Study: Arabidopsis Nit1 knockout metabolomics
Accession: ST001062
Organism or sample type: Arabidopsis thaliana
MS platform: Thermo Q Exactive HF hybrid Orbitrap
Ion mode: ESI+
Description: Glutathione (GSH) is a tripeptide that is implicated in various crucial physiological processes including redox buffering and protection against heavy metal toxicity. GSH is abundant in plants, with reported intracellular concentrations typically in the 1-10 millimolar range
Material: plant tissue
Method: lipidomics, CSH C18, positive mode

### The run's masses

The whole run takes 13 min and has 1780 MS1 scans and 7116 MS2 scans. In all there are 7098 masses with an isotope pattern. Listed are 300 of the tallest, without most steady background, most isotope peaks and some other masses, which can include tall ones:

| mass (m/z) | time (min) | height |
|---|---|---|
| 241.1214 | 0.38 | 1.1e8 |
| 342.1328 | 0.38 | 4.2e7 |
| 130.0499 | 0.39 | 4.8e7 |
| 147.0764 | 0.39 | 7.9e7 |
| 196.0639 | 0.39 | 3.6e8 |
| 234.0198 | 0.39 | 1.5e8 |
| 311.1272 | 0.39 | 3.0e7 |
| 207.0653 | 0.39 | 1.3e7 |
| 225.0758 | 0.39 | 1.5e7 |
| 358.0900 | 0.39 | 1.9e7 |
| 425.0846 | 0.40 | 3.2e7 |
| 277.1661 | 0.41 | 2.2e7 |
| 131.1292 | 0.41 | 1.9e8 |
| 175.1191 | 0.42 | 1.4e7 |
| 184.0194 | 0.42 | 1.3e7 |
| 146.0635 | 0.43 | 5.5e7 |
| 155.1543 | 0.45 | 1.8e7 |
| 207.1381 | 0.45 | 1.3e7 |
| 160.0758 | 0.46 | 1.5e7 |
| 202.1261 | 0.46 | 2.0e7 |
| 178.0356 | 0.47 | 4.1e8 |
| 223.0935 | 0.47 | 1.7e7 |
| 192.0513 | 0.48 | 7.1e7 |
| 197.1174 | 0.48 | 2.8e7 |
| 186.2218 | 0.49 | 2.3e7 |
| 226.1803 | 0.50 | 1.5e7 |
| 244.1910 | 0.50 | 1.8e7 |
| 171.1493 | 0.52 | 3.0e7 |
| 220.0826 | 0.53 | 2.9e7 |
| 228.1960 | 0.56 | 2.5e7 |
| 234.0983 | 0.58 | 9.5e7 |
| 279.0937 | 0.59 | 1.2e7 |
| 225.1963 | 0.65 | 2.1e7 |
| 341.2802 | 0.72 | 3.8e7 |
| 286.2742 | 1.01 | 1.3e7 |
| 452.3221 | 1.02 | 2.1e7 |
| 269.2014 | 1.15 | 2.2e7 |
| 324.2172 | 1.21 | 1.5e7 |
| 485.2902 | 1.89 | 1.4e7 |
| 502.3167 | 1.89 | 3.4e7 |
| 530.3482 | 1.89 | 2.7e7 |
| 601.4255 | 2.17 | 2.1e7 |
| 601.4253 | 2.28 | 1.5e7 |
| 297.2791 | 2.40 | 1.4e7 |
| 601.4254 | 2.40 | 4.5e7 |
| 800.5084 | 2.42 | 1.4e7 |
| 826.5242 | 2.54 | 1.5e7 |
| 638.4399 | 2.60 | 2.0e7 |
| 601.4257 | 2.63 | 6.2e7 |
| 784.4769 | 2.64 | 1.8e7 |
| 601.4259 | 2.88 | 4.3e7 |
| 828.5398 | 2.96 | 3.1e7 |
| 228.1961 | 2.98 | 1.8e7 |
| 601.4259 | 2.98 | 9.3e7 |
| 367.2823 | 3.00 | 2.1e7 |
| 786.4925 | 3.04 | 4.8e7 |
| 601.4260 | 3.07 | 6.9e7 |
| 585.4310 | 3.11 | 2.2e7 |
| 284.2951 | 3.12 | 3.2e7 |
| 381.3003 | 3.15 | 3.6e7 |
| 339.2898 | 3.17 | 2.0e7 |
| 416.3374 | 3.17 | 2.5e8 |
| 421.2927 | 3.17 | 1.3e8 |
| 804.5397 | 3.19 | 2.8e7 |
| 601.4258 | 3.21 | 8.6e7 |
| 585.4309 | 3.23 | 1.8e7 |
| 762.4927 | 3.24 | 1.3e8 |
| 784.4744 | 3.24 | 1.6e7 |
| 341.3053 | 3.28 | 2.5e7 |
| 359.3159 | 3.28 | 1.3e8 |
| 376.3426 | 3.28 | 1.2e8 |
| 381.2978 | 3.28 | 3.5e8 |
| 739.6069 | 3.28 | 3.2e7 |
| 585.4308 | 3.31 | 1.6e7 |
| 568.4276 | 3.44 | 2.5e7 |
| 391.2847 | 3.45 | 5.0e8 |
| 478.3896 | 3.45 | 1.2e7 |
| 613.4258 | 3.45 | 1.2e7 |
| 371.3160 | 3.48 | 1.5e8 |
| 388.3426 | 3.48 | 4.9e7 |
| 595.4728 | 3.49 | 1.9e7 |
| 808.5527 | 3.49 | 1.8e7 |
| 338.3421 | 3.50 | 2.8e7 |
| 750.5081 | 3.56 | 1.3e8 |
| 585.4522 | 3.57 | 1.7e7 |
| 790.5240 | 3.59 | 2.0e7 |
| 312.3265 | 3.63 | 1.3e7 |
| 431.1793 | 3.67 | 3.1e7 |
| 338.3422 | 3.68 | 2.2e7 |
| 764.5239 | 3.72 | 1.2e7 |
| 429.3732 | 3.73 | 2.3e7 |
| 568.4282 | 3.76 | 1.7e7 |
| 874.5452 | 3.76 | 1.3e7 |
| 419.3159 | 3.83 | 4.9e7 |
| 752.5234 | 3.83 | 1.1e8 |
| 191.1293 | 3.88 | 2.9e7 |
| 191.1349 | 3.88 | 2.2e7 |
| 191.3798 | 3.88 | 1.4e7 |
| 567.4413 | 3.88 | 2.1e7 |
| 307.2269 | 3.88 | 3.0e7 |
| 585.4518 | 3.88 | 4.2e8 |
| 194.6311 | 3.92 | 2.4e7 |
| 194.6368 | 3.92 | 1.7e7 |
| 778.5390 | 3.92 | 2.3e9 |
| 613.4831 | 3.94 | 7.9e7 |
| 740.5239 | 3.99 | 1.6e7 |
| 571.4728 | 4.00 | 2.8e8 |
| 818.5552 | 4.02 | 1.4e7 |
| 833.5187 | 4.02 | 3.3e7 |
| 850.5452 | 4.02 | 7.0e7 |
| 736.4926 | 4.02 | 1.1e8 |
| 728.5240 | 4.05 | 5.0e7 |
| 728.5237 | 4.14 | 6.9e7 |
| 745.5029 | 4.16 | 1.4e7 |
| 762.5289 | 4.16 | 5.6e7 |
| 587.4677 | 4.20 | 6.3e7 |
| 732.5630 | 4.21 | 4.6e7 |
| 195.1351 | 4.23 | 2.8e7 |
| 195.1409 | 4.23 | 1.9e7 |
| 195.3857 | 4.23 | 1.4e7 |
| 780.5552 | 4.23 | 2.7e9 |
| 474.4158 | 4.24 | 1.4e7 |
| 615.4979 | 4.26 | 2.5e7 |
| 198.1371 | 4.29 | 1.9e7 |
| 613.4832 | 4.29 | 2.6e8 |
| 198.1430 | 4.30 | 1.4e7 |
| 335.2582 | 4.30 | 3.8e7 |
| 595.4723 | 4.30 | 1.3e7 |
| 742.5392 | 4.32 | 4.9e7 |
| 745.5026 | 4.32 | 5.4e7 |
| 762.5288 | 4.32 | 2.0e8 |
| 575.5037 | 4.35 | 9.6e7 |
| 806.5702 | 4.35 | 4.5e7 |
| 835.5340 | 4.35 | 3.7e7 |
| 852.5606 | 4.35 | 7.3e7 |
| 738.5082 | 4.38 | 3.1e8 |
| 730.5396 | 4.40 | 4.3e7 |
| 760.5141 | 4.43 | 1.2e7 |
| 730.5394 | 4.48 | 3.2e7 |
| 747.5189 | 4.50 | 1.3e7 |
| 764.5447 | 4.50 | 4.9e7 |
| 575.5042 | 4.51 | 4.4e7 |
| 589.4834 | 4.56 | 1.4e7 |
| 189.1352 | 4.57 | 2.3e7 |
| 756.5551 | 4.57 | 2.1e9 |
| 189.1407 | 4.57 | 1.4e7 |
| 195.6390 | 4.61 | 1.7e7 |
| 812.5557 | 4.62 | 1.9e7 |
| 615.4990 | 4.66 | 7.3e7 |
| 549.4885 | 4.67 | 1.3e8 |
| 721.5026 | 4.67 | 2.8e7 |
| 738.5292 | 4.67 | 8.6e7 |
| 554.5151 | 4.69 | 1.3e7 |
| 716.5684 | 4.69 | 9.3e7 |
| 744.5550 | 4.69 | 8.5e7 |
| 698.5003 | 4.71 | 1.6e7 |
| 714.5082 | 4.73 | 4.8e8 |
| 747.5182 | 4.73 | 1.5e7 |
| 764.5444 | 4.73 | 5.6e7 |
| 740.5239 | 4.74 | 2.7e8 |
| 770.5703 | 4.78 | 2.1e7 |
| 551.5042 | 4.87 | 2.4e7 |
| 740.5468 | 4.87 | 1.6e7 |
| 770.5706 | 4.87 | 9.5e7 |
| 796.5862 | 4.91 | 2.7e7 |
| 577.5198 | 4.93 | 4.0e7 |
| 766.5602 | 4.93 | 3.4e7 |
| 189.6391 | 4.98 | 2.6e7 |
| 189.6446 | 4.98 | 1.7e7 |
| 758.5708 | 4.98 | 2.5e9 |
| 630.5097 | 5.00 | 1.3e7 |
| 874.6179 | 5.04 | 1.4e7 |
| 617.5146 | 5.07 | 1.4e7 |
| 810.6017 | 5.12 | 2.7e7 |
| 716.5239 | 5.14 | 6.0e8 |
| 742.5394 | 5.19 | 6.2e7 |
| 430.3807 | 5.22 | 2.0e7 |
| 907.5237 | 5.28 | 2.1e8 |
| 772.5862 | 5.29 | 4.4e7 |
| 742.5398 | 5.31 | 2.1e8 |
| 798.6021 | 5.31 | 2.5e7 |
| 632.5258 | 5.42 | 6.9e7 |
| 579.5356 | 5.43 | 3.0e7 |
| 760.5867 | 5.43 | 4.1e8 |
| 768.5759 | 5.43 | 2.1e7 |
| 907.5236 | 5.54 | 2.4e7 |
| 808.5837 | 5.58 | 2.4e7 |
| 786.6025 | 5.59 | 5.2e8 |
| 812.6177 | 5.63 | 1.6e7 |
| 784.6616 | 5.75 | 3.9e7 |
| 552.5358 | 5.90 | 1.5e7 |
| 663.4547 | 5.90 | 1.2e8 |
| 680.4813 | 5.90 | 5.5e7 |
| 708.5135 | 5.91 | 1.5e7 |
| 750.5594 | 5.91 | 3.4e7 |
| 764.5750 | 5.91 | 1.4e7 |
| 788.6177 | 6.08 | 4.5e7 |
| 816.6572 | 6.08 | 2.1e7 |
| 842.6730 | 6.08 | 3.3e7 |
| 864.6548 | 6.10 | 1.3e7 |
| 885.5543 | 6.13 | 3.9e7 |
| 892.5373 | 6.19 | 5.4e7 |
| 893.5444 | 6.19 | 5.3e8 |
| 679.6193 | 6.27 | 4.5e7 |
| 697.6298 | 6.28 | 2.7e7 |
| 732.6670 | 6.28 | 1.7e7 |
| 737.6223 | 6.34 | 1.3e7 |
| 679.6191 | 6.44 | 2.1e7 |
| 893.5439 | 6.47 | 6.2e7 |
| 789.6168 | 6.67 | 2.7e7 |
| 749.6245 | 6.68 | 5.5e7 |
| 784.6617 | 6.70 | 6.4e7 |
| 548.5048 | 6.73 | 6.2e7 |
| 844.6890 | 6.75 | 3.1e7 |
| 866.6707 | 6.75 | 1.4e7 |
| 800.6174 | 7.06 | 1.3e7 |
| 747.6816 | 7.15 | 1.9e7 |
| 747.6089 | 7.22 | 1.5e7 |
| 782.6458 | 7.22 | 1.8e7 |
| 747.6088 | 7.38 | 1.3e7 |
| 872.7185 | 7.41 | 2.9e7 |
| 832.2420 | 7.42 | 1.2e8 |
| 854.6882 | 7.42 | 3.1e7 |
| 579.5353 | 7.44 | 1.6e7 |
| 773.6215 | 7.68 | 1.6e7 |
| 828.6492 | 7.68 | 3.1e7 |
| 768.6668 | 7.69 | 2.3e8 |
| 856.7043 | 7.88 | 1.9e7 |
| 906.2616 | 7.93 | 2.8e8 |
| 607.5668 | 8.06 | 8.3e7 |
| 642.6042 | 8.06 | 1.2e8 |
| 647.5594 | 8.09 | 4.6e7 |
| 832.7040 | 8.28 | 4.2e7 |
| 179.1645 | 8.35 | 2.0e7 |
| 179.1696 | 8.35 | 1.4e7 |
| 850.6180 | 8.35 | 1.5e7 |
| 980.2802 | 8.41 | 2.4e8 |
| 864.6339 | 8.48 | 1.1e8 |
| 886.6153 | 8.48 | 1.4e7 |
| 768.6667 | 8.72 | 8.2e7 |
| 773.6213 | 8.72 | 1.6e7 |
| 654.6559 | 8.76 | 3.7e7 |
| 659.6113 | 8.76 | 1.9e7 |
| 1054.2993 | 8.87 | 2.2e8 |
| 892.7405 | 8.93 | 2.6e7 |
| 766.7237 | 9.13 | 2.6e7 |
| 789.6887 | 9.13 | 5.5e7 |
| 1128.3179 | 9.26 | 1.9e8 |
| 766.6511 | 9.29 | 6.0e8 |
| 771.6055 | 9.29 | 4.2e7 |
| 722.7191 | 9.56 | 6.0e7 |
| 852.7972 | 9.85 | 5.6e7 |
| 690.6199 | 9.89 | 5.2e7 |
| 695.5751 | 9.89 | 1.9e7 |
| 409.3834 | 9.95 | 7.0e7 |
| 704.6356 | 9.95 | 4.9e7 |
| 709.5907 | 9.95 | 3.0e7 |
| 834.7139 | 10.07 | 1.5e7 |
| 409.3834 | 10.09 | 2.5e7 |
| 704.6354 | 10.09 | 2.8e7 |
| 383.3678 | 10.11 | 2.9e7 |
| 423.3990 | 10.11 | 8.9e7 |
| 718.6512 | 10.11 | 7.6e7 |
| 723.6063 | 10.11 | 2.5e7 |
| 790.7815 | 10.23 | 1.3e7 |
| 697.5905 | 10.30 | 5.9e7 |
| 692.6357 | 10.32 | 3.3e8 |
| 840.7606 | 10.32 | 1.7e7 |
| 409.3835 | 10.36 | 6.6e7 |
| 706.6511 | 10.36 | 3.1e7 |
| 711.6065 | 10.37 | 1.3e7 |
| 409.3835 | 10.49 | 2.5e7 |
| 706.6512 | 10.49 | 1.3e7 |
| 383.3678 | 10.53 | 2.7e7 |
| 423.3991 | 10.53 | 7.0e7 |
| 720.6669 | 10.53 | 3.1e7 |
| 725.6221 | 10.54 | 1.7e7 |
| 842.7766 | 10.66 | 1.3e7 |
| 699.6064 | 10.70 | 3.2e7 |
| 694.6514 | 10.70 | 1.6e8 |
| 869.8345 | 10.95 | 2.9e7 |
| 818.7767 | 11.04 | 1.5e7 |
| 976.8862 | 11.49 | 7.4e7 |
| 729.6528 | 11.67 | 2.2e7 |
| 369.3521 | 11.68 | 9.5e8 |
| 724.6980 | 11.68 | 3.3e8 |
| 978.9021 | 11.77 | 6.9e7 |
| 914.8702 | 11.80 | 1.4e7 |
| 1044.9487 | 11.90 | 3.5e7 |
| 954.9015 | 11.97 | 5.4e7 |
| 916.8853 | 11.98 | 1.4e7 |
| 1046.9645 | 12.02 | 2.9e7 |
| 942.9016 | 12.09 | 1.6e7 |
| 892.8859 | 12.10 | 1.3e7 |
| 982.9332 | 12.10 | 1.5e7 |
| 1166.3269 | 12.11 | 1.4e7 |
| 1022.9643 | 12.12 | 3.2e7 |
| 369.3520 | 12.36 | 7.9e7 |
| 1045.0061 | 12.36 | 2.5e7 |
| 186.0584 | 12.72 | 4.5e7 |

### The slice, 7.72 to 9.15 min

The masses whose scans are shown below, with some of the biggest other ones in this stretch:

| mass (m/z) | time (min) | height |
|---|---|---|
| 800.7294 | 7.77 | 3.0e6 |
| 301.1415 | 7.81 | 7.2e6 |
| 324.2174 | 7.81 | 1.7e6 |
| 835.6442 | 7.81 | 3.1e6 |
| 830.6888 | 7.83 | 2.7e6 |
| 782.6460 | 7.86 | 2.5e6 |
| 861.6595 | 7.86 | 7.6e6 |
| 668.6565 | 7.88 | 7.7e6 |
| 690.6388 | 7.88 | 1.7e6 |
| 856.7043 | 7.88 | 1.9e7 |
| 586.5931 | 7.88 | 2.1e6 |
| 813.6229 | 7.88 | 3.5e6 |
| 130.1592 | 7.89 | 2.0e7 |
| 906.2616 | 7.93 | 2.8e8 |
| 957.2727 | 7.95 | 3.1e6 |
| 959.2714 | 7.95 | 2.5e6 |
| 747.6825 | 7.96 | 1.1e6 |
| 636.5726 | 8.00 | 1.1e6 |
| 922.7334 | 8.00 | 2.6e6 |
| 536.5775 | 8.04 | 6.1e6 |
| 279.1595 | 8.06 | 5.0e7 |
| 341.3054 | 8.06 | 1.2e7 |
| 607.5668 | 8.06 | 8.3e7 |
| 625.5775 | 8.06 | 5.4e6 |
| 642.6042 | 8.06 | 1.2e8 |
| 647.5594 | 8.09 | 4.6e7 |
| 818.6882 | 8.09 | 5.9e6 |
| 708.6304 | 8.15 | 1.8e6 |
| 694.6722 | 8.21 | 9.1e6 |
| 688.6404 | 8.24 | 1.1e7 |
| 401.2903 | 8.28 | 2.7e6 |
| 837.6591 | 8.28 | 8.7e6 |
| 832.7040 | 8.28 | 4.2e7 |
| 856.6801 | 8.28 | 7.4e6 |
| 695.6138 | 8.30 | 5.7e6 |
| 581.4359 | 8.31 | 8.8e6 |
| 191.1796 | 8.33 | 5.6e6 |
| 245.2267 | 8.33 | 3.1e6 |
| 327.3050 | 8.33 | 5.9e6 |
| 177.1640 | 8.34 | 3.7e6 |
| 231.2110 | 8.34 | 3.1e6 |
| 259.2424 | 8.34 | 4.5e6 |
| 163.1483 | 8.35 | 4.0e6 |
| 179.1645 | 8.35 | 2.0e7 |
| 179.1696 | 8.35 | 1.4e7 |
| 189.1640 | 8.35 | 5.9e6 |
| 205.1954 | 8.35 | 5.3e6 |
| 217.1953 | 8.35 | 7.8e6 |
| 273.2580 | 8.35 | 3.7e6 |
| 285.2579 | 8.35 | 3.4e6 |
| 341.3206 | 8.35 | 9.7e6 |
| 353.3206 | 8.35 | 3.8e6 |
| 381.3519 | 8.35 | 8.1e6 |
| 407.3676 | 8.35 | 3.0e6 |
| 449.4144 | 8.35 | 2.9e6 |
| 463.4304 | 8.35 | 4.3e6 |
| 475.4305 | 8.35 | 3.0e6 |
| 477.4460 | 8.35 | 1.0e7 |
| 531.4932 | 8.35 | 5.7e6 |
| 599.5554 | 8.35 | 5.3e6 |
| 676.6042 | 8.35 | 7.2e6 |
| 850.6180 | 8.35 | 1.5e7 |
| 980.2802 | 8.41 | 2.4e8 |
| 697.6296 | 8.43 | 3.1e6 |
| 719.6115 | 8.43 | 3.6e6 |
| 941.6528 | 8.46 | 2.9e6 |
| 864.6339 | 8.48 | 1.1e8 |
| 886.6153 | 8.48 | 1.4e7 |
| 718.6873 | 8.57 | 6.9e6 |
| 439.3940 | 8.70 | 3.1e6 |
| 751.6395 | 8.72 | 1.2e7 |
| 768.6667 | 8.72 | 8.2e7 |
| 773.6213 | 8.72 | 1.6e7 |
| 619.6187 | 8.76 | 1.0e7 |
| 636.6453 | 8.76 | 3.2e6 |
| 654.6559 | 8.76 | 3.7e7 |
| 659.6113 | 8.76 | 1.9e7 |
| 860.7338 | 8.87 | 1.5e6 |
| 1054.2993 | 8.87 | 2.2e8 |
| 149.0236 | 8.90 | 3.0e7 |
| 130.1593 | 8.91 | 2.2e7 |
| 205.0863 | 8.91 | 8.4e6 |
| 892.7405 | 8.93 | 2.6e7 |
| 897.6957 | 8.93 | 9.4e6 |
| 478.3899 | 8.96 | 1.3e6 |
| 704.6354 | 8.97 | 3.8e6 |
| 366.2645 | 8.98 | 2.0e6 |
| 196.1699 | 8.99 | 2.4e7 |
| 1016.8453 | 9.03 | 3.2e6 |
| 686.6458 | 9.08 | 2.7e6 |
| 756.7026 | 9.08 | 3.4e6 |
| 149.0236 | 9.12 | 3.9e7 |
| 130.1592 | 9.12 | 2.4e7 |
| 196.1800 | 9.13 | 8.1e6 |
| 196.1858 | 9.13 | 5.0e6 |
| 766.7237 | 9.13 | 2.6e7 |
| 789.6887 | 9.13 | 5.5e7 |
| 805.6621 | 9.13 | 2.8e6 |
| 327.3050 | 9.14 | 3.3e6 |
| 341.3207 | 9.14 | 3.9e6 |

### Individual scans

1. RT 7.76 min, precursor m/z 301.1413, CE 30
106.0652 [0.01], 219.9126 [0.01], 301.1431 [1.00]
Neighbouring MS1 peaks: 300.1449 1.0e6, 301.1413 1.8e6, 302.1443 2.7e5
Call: Tentative composition C16H22NaO4+. This scan alone may not settle the call.

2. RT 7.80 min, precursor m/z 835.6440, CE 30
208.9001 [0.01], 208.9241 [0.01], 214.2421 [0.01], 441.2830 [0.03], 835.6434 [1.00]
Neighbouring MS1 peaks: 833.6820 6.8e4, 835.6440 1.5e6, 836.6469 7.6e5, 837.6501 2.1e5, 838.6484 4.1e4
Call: Likely 16:0-Glc-Stigmasterol, CCCCCCCCCCCCCCCC(=O)OCC1OC(OC2CCC3(C)C(=CCC4C3CCC3(C)C(C(C)C=CC(CC)C(C)C)CCC43)C2)C(O)C(O)C1O or a close isomer (C51H88O7, [M+Na]+). Class: Steroids and steroid derivatives. This ion alone may not settle the call.
Assigned peaks: 441.2830 C22H42NaO7+; 835.6434 C51H88NaO7+ precursor

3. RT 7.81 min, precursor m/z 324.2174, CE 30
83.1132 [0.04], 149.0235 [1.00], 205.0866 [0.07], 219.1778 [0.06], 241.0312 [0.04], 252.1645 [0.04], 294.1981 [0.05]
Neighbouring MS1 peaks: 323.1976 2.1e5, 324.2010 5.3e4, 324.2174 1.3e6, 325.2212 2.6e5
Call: Ion formula C18H30NO4+; adduct and structure open. Class: Benzene and substituted derivatives. This scan alone may not settle the call.
Assigned peaks: 149.0235 C8H5O3+

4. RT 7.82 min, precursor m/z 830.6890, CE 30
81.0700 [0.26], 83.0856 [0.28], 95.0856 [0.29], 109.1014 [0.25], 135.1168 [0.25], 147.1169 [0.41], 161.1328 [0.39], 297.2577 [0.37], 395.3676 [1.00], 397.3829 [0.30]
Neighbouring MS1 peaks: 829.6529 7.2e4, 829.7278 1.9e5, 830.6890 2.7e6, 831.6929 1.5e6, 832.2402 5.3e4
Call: Comes out with scan 2, and the two masses fit one molecule, C51H88O7, as [M+Na]+ there and [M+NH4]+ here. Tentatively 16:0-Glc-Stigmasterol, CCCCCCCCCCCCCCCC(=O)OCC1OC(OC2CCC3(C)C(=CCC4C3CCC3(C)C(C(C)C=CC(CC)C(C)C)CCC43)C2)C(O)C(O)C1O or a related isomer (C51H88O7, [M+NH4]+). Class: Steroids and steroid derivatives.
Assigned peaks: 81.0700 C6H9+; 83.0856 C6H11+; 95.0856 C7H11+; 109.1014 C8H13+; 135.1168 C10H15+; 147.1169 C11H15+; 161.1328 C12H17+; 297.2577 C22H33+; 395.3676 C29H47+; 397.3829 C29H49+

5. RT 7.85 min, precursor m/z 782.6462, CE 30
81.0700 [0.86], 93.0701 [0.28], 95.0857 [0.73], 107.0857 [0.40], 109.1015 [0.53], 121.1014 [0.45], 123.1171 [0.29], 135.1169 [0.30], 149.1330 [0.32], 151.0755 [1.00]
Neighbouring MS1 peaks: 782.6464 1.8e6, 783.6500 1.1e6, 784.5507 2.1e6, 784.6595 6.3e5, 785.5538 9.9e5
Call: Tentative composition C53H84NO3+.
Chance of each structure for C53H80O3 [M+NH4]+: CC(C)=CCCC(C)=CCCC(C)=CCCC(C)=CCCC(C)=CCCC(C)=CCCC(C)=CCCC(C)=CC(O)CC(C)=CCC1=CC(=O)C(C)=C(C)C1=O (14%); something else (86%)
Assigned peaks: 81.0700 C6H9+; 93.0701 C7H9+; 95.0857 C7H11+; 107.0857 C8H11+; 109.1015 C8H13+; 123.1171 C9H15+; 135.1169 C10H15+; 149.1330 C11H17+; 151.0755 C9H11O2+

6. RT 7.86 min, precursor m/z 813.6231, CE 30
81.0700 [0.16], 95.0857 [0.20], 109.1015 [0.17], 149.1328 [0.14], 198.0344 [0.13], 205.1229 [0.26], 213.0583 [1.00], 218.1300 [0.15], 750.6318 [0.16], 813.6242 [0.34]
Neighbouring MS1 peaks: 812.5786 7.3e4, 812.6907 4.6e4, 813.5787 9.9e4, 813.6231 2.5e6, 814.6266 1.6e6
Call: Fragments with one fitting formula: 149.1328 C11H17+, 109.1015 C8H13+, 95.0857 C7H11+, 81.0700 C6H9+.

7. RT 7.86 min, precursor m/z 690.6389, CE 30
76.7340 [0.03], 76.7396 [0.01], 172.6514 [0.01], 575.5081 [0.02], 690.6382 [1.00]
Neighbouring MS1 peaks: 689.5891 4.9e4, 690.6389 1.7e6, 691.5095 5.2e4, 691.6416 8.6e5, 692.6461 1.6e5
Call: Ion formula C42H85NNaO4+; adduct and structure open. This ion alone may not settle the call.

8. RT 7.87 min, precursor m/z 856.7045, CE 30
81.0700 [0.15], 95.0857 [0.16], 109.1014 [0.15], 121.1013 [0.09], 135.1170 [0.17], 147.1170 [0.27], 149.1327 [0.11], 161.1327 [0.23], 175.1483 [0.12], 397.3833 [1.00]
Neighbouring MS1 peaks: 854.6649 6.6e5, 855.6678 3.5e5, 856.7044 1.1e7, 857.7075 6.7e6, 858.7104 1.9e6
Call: Tentatively CCCCCCC=CCC=CCCCCCCC(=O)OCC1OC(OC2CCC3(C)C(=CCC4C3CCC3(C)C(C(C)CCC(CC)C(C)C)CCC43)C2)C(O)C(O)C1O or a related isomer (C53H90O7, [M+NH4]+).
Chance of each structure for C53H90O7 [M+NH4]+: CCCCCCC=CCC=CCCCCCCC(=O)OCC1OC(OC2CCC3(C)C(=CCC4C3CCC3(C)C(C(C)CCC(CC)C(C)C)CCC43)C2)C(O)C(O)C1O (21%); CCCCCC=CCC=CCCCCCCCC(=O)OC1C(O)C(CO)OC(OC2CCC3(C)C(=CCC4C3CCC3(C)C(C(C)CCC(CC)C(C)C)CCC43)C2)C1O (5%); something else (74%)
Assigned peaks: 81.0700 C6H9+; 95.0857 C7H11+; 109.1014 C8H13+; 135.1170 C10H15+; 147.1170 C11H15+; 149.1327 C11H17+; 161.1327 C12H17+; 175.1483 C13H19+; 397.3833 C29H49+

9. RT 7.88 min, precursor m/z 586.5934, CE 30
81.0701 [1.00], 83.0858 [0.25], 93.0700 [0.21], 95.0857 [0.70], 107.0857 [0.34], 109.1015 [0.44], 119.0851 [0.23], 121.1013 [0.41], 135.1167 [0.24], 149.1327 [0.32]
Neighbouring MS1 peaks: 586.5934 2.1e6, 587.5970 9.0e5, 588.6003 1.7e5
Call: Tentative composition C40H76NO+.
Assigned peaks: 81.0701 C6H9+; 83.0858 C6H11+; 93.0700 C7H9+; 95.0857 C7H11+; 107.0857 C8H11+; 109.1015 C8H13+; 119.0851 C9H11+; 135.1167 C10H15+; 149.1327 C11H17+

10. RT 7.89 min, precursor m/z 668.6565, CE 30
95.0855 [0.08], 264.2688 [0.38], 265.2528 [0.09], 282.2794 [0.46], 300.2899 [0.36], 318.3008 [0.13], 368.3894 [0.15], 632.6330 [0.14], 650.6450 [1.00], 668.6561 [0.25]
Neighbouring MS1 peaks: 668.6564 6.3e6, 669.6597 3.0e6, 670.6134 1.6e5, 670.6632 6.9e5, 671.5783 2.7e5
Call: Likely the lipid Cer 42:0;O3 (C42H85NO4, [M+H]+).
Assigned peaks: 95.0855 C7H11+; 264.2688 C18H34N+; 265.2528 C18H33O+; 282.2794 C18H36NO+; 300.2899 C18H38NO2+; 318.3008 C18H40NO3+; 368.3894 C24H50NO+; 632.6330 C42H82NO2+ loss of 2 H2O; 650.6450 C42H84NO3+ loss of H2O; 668.6561 C42H86NO4+ precursor

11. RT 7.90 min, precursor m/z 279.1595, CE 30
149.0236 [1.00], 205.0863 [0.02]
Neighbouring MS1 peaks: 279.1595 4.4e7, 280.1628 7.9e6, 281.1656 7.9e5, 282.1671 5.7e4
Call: Tentatively Dibutyl phthalate, CCCCOC(=O)c1ccccc1C(=O)OCCCC or a related isomer (C16H22O4, [M+H]+).
Chance of each structure for C16H22O4 [M+H]+: Dibutyl phthalate, CCCCOC(=O)c1ccccc1C(=O)OCCCC (47%); Diisobutyl phthalate, CC(C)COC(=O)c1ccccc1C(=O)OCC(C)C (7%); Octyl hydrogen phthalate, CCCCCCCCOC(=O)c1ccccc1C(=O)O (6%); MEHP, CCCCC(CC)COC(=O)c1ccccc1C(=O)O (4%); something else (36%)
Assigned peaks: 149.0236 C8H5O3+ loss of C8H18O

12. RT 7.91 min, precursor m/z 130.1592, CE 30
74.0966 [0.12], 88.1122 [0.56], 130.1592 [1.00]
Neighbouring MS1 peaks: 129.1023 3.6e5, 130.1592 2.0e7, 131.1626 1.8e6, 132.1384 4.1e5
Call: Ion formula C8H20N+; adduct and structure open. Class: Organonitrogen compounds.
Assigned peaks: 74.0966 C4H12N+ loss of C4H8; 88.1122 C5H14N+ loss of C3H6; 130.1592 C8H20N+ precursor

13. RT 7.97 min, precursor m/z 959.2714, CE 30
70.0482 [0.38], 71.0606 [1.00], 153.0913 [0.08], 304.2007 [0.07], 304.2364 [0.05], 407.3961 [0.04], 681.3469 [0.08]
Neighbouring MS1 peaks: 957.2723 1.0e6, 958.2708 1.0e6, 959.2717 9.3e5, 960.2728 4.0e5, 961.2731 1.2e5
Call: Fragments with one fitting formula: 153.0913 C9H13O2+, 71.0606 C3H7N2+.

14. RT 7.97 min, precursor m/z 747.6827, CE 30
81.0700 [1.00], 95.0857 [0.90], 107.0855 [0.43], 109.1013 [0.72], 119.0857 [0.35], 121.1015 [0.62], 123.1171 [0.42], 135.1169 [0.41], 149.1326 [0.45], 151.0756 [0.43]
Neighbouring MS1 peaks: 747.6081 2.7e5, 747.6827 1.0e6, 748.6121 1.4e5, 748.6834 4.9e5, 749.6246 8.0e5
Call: Fragments with one fitting formula: 151.0756 C9H11O2+, 149.1326 C11H17+, 135.1169 C10H15+, 123.1171 C9H15+, 119.0857 C9H11+, 109.1013 C8H13+, 107.0855 C8H11+, 95.0857 C7H11+, 81.0700 C6H9+. Tentative formulas, best first: C43H91N2O7+, score 0.46.

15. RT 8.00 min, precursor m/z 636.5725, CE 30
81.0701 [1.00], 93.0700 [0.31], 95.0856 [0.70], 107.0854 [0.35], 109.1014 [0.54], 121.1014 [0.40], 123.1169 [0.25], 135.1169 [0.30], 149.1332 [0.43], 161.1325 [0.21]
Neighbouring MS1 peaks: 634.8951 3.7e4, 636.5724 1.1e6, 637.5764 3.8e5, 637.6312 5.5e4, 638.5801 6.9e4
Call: Ion C43H74NO2+, likely [M+NH4]+ of C43H70O2; structure open.
Assigned peaks: 81.0701 C6H9+; 93.0700 C7H9+; 95.0856 C7H11+; 107.0854 C8H11+; 109.1014 C8H13+; 123.1169 C9H15+; 135.1169 C10H15+; 149.1332 C11H17+; 161.1325 C12H17+

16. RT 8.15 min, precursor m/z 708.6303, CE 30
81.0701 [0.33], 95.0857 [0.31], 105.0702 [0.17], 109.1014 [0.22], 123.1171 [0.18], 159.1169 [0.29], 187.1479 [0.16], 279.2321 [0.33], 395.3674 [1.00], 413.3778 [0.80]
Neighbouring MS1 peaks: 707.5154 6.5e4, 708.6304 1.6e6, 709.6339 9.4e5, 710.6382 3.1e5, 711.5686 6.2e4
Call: Ion C47H82NO3+, likely [M+NH4]+ of C47H78O3; structure open. Class: Steroids and steroid derivatives.
Assigned peaks: 81.0701 C6H9+; 95.0857 C7H11+; 105.0702 C8H9+; 109.1014 C8H13+; 123.1171 C9H15+; 159.1169 C12H15+; 187.1479 C14H19+; 279.2321 C18H31O2+; 395.3674 C29H47+; 413.3778 C29H49O+

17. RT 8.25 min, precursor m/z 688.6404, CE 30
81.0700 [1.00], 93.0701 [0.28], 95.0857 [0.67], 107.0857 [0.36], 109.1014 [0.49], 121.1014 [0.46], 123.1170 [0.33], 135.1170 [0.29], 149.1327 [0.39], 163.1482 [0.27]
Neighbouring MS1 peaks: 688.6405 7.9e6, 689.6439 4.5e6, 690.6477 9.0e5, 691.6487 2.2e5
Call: Best formula C48H78O as [M+NH4]+; not identified further.
Assigned peaks: 81.0700 C6H9+; 93.0701 C7H9+; 95.0857 C7H11+; 107.0857 C8H11+; 109.1014 C8H13+; 123.1170 C9H15+; 135.1170 C10H15+; 149.1327 C11H17+; 163.1482 C12H19+

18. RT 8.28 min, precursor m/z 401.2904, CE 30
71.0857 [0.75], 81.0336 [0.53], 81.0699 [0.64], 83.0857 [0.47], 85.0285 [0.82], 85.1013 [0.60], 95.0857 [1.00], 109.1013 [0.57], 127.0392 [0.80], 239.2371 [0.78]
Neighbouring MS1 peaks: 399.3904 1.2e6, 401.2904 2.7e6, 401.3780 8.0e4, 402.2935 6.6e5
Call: Ion formula C22H41O6+; adduct and structure open.
Assigned peaks: 71.0857 C5H11+; 81.0336 C5H5O+; 81.0699 C6H9+; 83.0857 C6H11+; 85.0285 C4H5O2+; 85.1013 C6H13+; 95.0857 C7H11+; 109.1013 C8H13+; 127.0392 C6H7O3+; 239.2371 C16H31O+ loss of C6H10O5

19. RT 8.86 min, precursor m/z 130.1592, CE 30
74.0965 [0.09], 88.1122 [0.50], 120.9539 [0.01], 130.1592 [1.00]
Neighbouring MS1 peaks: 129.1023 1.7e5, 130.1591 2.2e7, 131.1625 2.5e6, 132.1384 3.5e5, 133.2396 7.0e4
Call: Ion formula C8H20N+; adduct and structure open. Class: Organonitrogen compounds.
Assigned peaks: 74.0965 C4H12N+ loss of C4H8; 88.1122 C5H14N+ loss of C3H6; 130.1592 C8H20N+ precursor

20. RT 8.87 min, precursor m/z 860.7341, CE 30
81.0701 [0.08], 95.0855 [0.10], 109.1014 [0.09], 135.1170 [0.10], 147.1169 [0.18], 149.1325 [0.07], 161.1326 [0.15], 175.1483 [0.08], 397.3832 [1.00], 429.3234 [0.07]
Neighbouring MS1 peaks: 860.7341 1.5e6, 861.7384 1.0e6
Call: [M+NH4]+ of C53H94O7: CCCCCCCCCCCCCCCCCC(=O)OCC1OC(OC2CCC3(C)C(=CCC4C3CCC3(C)C(C(C)CCC(CC)C(C)C)CCC43)C2)C(O)C(O)C1O, or an isomer much like it. Class: Steroids and steroid derivatives.
Assigned peaks: 81.0701 C6H9+; 95.0855 C7H11+; 109.1014 C8H13+; 135.1170 C10H15+; 147.1169 C11H15+; 149.1325 C11H17+; 161.1326 C12H17+; 175.1483 C13H19+; 397.3832 C29H49+

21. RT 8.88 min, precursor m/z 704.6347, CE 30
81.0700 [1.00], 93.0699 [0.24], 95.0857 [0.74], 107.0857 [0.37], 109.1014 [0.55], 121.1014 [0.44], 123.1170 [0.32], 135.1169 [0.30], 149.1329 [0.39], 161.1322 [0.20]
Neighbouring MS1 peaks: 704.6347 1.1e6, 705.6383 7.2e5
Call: Ion C48H82NO2+, likely [M+NH4]+ of C48H78O2; structure open.
Chance of each structure for C48H78O2 [M+NH4]+: CCC=CCC=CCC=CCCCCCCCC(=O)OC1CCC23CC24CCC2(C)C(C(C)CCC=C(C)C)CCC2(C)C4CCC3C1(C)C (10%); C=C(C)C1CCC2(C)CCC3(C)C(CCC4C5(C)CCC(OC(=O)CCCCCCCC=CCC=CCC=CCC)C(C)(C)C5CCC43C)C12 (10%); CCC=CCC=CCC=CCCCCCCCC(=O)OC1CCC2(C)C3=C(CCC2C1(C)C)C1(C)CCC(C(C)CCC=C(C)C)C1(C)CC3 (8%); something else (72%)
Assigned peaks: 81.0700 C6H9+; 93.0699 C7H9+; 95.0857 C7H11+; 107.0857 C8H11+; 109.1014 C8H13+; 123.1170 C9H15+; 135.1169 C10H15+; 149.1329 C11H17+; 161.1322 C12H17+

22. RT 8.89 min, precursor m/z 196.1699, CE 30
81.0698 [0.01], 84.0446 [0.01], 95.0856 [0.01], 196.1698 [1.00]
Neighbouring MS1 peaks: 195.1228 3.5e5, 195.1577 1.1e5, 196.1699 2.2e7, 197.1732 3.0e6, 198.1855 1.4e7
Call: Ion formula C12H22NO+; adduct and structure open.
Assigned peaks: 81.0698 C6H9+ loss of C6H13NO; 84.0446 C4H6NO+ loss of C8H16; 95.0856 C7H11+ loss of C5H11NO; 196.1698 C12H22NO+ precursor

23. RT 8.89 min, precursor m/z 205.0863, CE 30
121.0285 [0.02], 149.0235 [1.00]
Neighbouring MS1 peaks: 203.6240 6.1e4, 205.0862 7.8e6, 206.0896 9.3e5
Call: Ion formula C12H13O3+; adduct and structure open. May be an in-source fragment.
Assigned peaks: 149.0235 C8H5O3+ loss of C4H8

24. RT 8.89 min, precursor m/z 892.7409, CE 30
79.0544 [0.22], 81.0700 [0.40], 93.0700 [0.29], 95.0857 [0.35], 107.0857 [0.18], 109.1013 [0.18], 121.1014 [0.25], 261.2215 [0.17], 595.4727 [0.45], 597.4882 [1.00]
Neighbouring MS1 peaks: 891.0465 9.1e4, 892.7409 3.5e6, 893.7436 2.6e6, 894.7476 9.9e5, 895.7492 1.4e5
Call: Level 3: TG 54:8 | C57H94O6 | [M+NH4]+.
Assigned peaks: 79.0544 C6H7+; 81.0700 C6H9+; 93.0700 C7H9+; 95.0857 C7H11+; 107.0857 C8H11+; 109.1013 C8H13+; 261.2215 C18H29O+; 595.4727 C39H63O4+; 597.4882 C39H65O4+

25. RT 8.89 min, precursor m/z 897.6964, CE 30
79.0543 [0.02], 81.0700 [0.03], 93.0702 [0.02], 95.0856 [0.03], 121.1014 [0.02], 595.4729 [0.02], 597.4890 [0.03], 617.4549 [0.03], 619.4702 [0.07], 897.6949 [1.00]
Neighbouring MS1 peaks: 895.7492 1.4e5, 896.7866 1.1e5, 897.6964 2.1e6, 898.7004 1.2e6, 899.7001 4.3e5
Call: Appears at about the same time as scan 24, and the two masses fit one molecule, C57H94O6, as [M+NH4]+ there and [M+Na]+ here. That would make the ion C57H94NaO6+.
Assigned peaks: 79.0543 C6H7+; 81.0700 C6H9+; 93.0702 C7H9+; 95.0856 C7H11+; 595.4729 C39H63O4+; 597.4890 C39H65O4+; 617.4549 C39H62NaO4+; 619.4702 C39H64NaO4+; 897.6949 C57H94NaO6+ precursor

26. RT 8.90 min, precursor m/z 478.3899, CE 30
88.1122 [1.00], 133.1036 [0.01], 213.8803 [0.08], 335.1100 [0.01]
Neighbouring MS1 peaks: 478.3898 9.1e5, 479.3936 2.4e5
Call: Ion formula C29H52NO4+; adduct and structure open. Class: Steroids and steroid derivatives.
Assigned peaks: 88.1122 C5H14N+

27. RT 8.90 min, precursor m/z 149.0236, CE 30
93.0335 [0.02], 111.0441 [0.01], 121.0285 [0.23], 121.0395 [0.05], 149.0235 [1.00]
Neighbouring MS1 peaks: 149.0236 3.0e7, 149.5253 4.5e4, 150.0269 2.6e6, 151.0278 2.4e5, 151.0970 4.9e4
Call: Ion formula C8H5O3+; adduct and structure open.
Assigned peaks: 93.0335 C6H5O+ loss of C2O2; 121.0285 C7H5O2+ loss of CO; 149.0235 C8H5O3+ precursor

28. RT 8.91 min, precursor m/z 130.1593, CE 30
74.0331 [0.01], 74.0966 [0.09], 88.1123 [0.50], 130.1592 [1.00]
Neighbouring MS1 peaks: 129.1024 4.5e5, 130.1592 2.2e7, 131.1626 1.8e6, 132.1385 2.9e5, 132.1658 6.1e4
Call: Ion formula C8H20N+; adduct and structure open. Class: Organonitrogen compounds.
Assigned peaks: 74.0966 C4H12N+ loss of C4H8; 88.1123 C5H14N+ loss of C3H6; 130.1592 C8H20N+ precursor

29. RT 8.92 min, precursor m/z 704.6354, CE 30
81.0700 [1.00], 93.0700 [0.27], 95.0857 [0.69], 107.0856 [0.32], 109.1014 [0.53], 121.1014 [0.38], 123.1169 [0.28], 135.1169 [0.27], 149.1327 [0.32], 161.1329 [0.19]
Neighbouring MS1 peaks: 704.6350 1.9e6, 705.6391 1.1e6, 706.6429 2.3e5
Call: Ion C48H82NO2+, likely [M+NH4]+ of C48H78O2; structure open.
Chance of each structure for C48H78O2 [M+NH4]+: CCC=CCC=CCC=CCCCCCCCC(=O)OC1CCC23CC24CCC2(C)C(C(C)CCC=C(C)C)CCC2(C)C4CCC3C1(C)C (10%); C=C(C)C1CCC2(C)CCC3(C)C(CCC4C5(C)CCC(OC(=O)CCCCCCCC=CCC=CCC=CCC)C(C)(C)C5CCC43C)C12 (10%); CCC=CCC=CCC=CCCCCCCCC(=O)OC1CCC2(C)C3=C(CCC2C1(C)C)C1(C)CCC(C(C)CCC=C(C)C)C1(C)CC3 (8%); something else (72%)
Assigned peaks: 81.0700 C6H9+; 93.0700 C7H9+; 95.0857 C7H11+; 107.0856 C8H11+; 109.1014 C8H13+; 123.1169 C9H15+; 135.1169 C10H15+; 149.1327 C11H17+; 161.1329 C12H17+

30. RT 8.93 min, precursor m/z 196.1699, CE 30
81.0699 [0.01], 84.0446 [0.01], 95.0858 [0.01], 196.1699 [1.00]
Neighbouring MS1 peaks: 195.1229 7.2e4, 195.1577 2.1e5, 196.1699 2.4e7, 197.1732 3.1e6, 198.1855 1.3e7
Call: Ion formula C12H22NO+; adduct and structure open.
Assigned peaks: 81.0699 C6H9+ loss of C6H13NO; 84.0446 C4H6NO+ loss of C8H16; 95.0858 C7H11+ loss of C5H11NO; 196.1699 C12H22NO+ precursor

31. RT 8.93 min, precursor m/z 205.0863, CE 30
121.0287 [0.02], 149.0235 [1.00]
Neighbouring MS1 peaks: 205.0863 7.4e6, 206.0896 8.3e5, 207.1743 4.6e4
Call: Ion formula C12H13O3+; adduct and structure open. May be an in-source fragment.
Assigned peaks: 149.0235 C8H5O3+ loss of C4H8

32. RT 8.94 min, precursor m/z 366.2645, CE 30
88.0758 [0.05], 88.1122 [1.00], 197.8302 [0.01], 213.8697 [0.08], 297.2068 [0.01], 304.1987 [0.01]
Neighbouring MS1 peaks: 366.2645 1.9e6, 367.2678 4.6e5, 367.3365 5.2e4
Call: Tentative composition C21H36NO4+.
Assigned peaks: 88.0758 C4H10NO+; 88.1122 C5H14N+

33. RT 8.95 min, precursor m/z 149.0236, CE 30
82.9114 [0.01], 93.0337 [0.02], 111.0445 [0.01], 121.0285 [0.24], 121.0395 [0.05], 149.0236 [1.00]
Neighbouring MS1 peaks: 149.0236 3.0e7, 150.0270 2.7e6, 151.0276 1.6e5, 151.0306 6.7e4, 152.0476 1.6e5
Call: Ion formula C8H5O3+; adduct and structure open.
Assigned peaks: 93.0337 C6H5O+ loss of C2O2; 121.0285 C7H5O2+ loss of CO; 149.0236 C8H5O3+ precursor

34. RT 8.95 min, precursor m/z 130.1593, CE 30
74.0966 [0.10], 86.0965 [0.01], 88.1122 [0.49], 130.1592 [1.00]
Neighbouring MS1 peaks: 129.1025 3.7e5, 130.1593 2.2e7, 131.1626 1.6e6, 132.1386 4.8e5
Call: Ion formula C8H20N+; adduct and structure open. Class: Organonitrogen compounds.
Assigned peaks: 74.0966 C4H12N+ loss of C4H8; 88.1122 C5H14N+ loss of C3H6; 130.1592 C8H20N+ precursor

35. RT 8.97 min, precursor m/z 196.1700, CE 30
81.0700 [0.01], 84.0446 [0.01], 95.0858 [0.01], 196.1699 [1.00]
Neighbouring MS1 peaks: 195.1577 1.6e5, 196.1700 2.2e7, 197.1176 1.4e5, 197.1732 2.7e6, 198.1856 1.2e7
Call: Ion formula C12H22NO+; adduct and structure open.
Assigned peaks: 81.0700 C6H9+ loss of C6H13NO; 84.0446 C4H6NO+ loss of C8H16; 95.0858 C7H11+ loss of C5H11NO; 196.1699 C12H22NO+ precursor

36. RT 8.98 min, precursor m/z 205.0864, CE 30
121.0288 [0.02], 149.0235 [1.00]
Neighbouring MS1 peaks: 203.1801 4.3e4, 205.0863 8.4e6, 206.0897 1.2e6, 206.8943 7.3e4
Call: Ion formula C12H13O3+; adduct and structure open. May be an in-source fragment.
Assigned peaks: 149.0235 C8H5O3+ loss of C4H8

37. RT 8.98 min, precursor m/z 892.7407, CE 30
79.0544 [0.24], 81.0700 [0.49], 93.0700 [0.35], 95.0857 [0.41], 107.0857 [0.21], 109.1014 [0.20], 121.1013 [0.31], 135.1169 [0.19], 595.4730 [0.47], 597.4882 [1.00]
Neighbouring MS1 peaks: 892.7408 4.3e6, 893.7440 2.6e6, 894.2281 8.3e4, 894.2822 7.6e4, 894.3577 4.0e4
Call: triacylglycerol; TG 54:8; C57H94O6; [M+NH4]+. Sum composition; the individual chains are not resolved.
Assigned peaks: 79.0544 C6H7+; 81.0700 C6H9+; 93.0700 C7H9+; 95.0857 C7H11+; 107.0857 C8H11+; 109.1014 C8H13+; 135.1169 C10H15+; 595.4730 C39H63O4+; 597.4882 C39H65O4+

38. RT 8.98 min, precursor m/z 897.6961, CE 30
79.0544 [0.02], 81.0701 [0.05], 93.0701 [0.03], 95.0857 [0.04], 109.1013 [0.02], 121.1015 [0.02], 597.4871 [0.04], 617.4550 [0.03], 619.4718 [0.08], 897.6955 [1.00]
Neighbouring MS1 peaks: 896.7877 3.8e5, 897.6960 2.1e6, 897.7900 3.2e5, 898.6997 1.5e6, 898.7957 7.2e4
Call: Elutes with scan 24, and together they fit one molecule, C57H94O6, as [M+NH4]+ there and [M+Na]+ here. So this ion is probably C57H94NaO6+.
Assigned peaks: 79.0544 C6H7+; 81.0701 C6H9+; 93.0701 C7H9+; 95.0857 C7H11+; 109.1013 C8H13+; 617.4550 C39H62NaO4+; 897.6955 C57H94NaO6+ precursor

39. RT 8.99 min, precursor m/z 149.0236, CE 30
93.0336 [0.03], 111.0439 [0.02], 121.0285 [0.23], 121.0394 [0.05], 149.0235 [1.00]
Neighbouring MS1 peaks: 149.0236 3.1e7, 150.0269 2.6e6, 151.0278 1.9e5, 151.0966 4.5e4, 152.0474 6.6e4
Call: Ion formula C8H5O3+; adduct and structure open.
Assigned peaks: 93.0336 C6H5O+ loss of C2O2; 121.0285 C7H5O2+ loss of CO; 149.0235 C8H5O3+ precursor

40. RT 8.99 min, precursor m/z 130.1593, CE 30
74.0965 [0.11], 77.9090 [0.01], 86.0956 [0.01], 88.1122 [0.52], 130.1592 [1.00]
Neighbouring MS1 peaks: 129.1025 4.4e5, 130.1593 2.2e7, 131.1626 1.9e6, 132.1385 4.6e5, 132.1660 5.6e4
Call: Ion formula C8H20N+; adduct and structure open. Class: Organonitrogen compounds.
Assigned peaks: 74.0965 C4H12N+ loss of C4H8; 88.1122 C5H14N+ loss of C3H6; 130.1592 C8H20N+ precursor

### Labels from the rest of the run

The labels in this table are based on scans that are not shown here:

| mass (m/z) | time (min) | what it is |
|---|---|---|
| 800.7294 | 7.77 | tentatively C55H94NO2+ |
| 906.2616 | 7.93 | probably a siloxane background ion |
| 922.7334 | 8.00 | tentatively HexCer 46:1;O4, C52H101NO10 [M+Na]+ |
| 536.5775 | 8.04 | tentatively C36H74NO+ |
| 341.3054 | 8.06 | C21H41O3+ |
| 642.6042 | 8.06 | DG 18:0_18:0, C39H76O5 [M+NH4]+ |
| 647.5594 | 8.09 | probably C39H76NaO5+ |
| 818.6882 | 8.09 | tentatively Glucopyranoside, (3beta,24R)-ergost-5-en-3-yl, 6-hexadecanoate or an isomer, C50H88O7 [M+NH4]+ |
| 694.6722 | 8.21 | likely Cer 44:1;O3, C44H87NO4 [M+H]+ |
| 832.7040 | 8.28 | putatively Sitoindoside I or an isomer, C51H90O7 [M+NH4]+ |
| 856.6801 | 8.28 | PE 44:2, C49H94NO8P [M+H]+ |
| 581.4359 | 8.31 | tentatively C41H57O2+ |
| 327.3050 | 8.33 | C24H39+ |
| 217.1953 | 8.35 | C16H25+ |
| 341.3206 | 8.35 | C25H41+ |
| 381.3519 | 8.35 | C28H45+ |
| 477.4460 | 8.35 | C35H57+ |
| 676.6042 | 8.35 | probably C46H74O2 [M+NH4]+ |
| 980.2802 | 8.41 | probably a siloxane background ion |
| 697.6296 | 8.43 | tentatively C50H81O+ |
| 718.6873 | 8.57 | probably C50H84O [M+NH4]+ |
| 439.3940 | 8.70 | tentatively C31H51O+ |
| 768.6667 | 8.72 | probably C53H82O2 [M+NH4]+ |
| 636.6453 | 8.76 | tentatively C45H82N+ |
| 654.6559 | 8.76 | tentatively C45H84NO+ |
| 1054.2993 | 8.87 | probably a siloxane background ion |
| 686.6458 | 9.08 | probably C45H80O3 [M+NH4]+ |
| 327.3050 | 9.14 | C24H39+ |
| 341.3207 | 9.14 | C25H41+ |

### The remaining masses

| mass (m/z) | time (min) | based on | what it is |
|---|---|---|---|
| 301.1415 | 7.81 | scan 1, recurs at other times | tentatively C16H22NaO4+ (perhaps background, or a peak's tail) |
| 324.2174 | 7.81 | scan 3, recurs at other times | probably C18H30NO4+ (perhaps background, or a peak's tail) |
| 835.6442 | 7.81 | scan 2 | likely 16:0-Glc-Stigmasterol or an isomer, C51H88O7 [M+Na]+ |
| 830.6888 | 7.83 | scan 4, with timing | probably [M+NH4]+ of the molecule that gives 835.6442 (likely 16:0-Glc-Stigmasterol or an isomer) |
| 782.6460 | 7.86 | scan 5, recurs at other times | tentatively C53H84NO3+ (perhaps background, or a peak's tail) |
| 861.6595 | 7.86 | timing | probably [M+Na]+ of the molecule that gives 856.7043 (C53H90O7) |
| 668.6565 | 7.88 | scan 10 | likely Cer 42:0;O3, C42H85NO4 [M+H]+ |
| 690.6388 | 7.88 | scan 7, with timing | probably [M+Na]+ of the molecule that gives 668.6565 (likely Cer 42:0;O3) |
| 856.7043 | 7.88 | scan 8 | tentatively CCCCCCC=CCC=CCCCCCCC(=O)OCC1OC(OC2CCC3(C)C(=CCC4C3CCC3(C)C(C(C)CCC(CC)C(C)C)CCC43)C2)C(O)C(O)C1O or an isomer, C53H90O7 [M+NH4]+ |
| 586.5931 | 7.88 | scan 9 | tentatively C40H76NO+ |
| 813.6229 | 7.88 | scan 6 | unlabelled |
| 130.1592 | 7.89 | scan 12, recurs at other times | C8H20N+ (perhaps background, or a peak's tail) |
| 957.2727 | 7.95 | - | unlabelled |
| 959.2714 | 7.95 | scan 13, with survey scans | probably an isotope peak of 957.2727 |
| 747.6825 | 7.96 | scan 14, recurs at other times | unlabelled (perhaps background, or a peak's tail) |
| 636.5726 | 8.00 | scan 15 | probably C43H70O2 [M+NH4]+ |
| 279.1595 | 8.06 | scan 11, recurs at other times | tentatively Dibutyl phthalate or an isomer, C16H22O4 [M+H]+, usually a lab contaminant (perhaps background, or a peak's tail) |
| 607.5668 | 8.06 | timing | probably [M+H-H2O]+ of the molecule that gives 642.6042 (DG 18:0_18:0) |
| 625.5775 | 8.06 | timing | probably [M+H]+ of the molecule that gives 642.6042 (DG 18:0_18:0) |
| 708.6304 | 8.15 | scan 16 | probably C47H78O3 [M+NH4]+ |
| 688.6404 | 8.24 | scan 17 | probably C48H78O [M+NH4]+ |
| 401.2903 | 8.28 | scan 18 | C22H41O6+ |
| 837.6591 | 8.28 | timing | probably [M+Na]+ of the molecule that gives 832.7040 (putatively Sitoindoside I or an isomer) |
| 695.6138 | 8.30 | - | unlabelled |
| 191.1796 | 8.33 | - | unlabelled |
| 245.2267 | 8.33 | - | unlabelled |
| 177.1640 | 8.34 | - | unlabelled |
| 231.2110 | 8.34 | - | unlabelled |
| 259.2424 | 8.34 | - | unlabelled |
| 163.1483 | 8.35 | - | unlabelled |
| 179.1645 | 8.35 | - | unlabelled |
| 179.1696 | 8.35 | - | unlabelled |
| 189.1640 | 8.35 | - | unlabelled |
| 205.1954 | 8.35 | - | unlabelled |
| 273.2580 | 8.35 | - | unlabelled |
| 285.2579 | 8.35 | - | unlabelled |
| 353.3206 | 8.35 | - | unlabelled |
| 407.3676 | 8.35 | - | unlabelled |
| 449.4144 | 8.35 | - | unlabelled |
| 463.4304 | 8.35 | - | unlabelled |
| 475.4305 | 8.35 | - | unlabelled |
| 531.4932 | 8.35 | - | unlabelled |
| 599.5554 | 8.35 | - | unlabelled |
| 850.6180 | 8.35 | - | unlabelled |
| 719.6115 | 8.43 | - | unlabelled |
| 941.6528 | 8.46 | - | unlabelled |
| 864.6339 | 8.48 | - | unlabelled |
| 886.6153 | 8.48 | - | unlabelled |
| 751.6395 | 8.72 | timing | probably [M+H]+ of the molecule that gives 768.6667 (C53H82O2) |
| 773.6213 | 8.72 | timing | probably [M+Na]+ of the molecule that gives 768.6667 (C53H82O2) |
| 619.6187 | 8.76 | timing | probably [M+H-H2O]+ of the molecule that gives 654.6559 (tentatively C45H80O) |
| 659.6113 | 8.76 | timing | probably [M+Na]+ of the molecule that gives 654.6559 (tentatively C45H80O) |
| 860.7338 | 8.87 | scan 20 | CCCCCCCCCCCCCCCCCC(=O)OCC1OC(OC2CCC3(C)C(=CCC4C3CCC3(C)C(C(C)CCC(CC)C(C)C)CCC43)C2)C(O)C(O)C1O or an isomer, C53H94O7 [M+NH4]+ |
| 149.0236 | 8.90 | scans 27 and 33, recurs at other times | C8H5O3+ (perhaps background, or a peak's tail) |
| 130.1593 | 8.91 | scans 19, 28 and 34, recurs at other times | C8H20N+ (perhaps background, or a peak's tail) |
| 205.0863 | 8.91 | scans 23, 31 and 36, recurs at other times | C12H13O3+ (perhaps background, or a peak's tail) |
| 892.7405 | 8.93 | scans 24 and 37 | TG 54:8, C57H94O6 [M+NH4]+ |
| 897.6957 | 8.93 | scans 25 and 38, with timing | probably [M+Na]+ of the molecule that gives 892.7405 (TG 54:8) |
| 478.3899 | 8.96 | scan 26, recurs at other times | C29H52NO4+ (perhaps background, or a peak's tail) |
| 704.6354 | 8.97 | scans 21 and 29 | probably C48H78O2 [M+NH4]+ |
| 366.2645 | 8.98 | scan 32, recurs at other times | tentatively C21H36NO4+ (perhaps background, or a peak's tail) |
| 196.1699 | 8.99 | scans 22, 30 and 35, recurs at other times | C12H22NO+ (perhaps background, or a peak's tail) |
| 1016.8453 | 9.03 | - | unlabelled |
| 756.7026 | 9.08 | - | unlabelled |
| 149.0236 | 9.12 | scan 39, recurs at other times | C8H5O3+ (perhaps background, or a peak's tail) |
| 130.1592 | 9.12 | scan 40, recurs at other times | C8H20N+ (perhaps background, or a peak's tail) |
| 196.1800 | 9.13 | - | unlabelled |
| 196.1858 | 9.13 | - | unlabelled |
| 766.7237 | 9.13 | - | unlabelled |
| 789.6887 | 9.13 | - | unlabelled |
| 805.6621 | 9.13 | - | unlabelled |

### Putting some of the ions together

- At 7.81 min, 2 masses probably come from one molecule, likely 16:0-Glc-Stigmasterol or an isomer (C51H88O7): 835.6442 [M+Na]+ and 830.6888 [M+NH4]+.
- At 7.88 min, 2 masses probably come from one molecule, likely Cer 42:0;O3 (C42H85NO4): 668.6565 [M+H]+ and 690.6388 [M+Na]+.
- At 7.88 min, 2 masses probably come from one molecule, tentatively CCCCCCC=CCC=CCCCCCCC(=O)OCC1OC(OC2CCC3(C)C(=CCC4C3CCC3(C)C(C(C)CCC(CC)C(C)C)CCC43)C2)C(O)C(O)C1O or an isomer (C53H90O7): 856.7043 [M+NH4]+ and 861.6595 [M+Na]+.
- At 8.06 min, 3 masses probably come from one molecule, DG 18:0_18:0 (C39H76O5): 642.6042 [M+NH4]+, 625.5775 [M+H]+ and 607.5668 [M+H-H2O]+.
- At 8.28 min, 2 masses probably come from one molecule, putatively Sitoindoside I or an isomer (C51H90O7): 832.7040 [M+NH4]+ and 837.6591 [M+Na]+.
- At 8.72 min, 3 masses probably come from one molecule, C53H82O2: 768.6667 [M+NH4]+, 751.6395 [M+H]+ and 773.6213 [M+Na]+.
- At 8.76 min, 3 masses probably come from one molecule, C45H80O: 654.6559 [M+NH4]+, 659.6113 [M+Na]+ and 619.6187 [M+H-H2O]+.
- At 8.93 min, 2 masses probably come from one molecule, TG 54:8 (C57H94O6): 892.7405 [M+NH4]+ and 897.6957 [M+Na]+.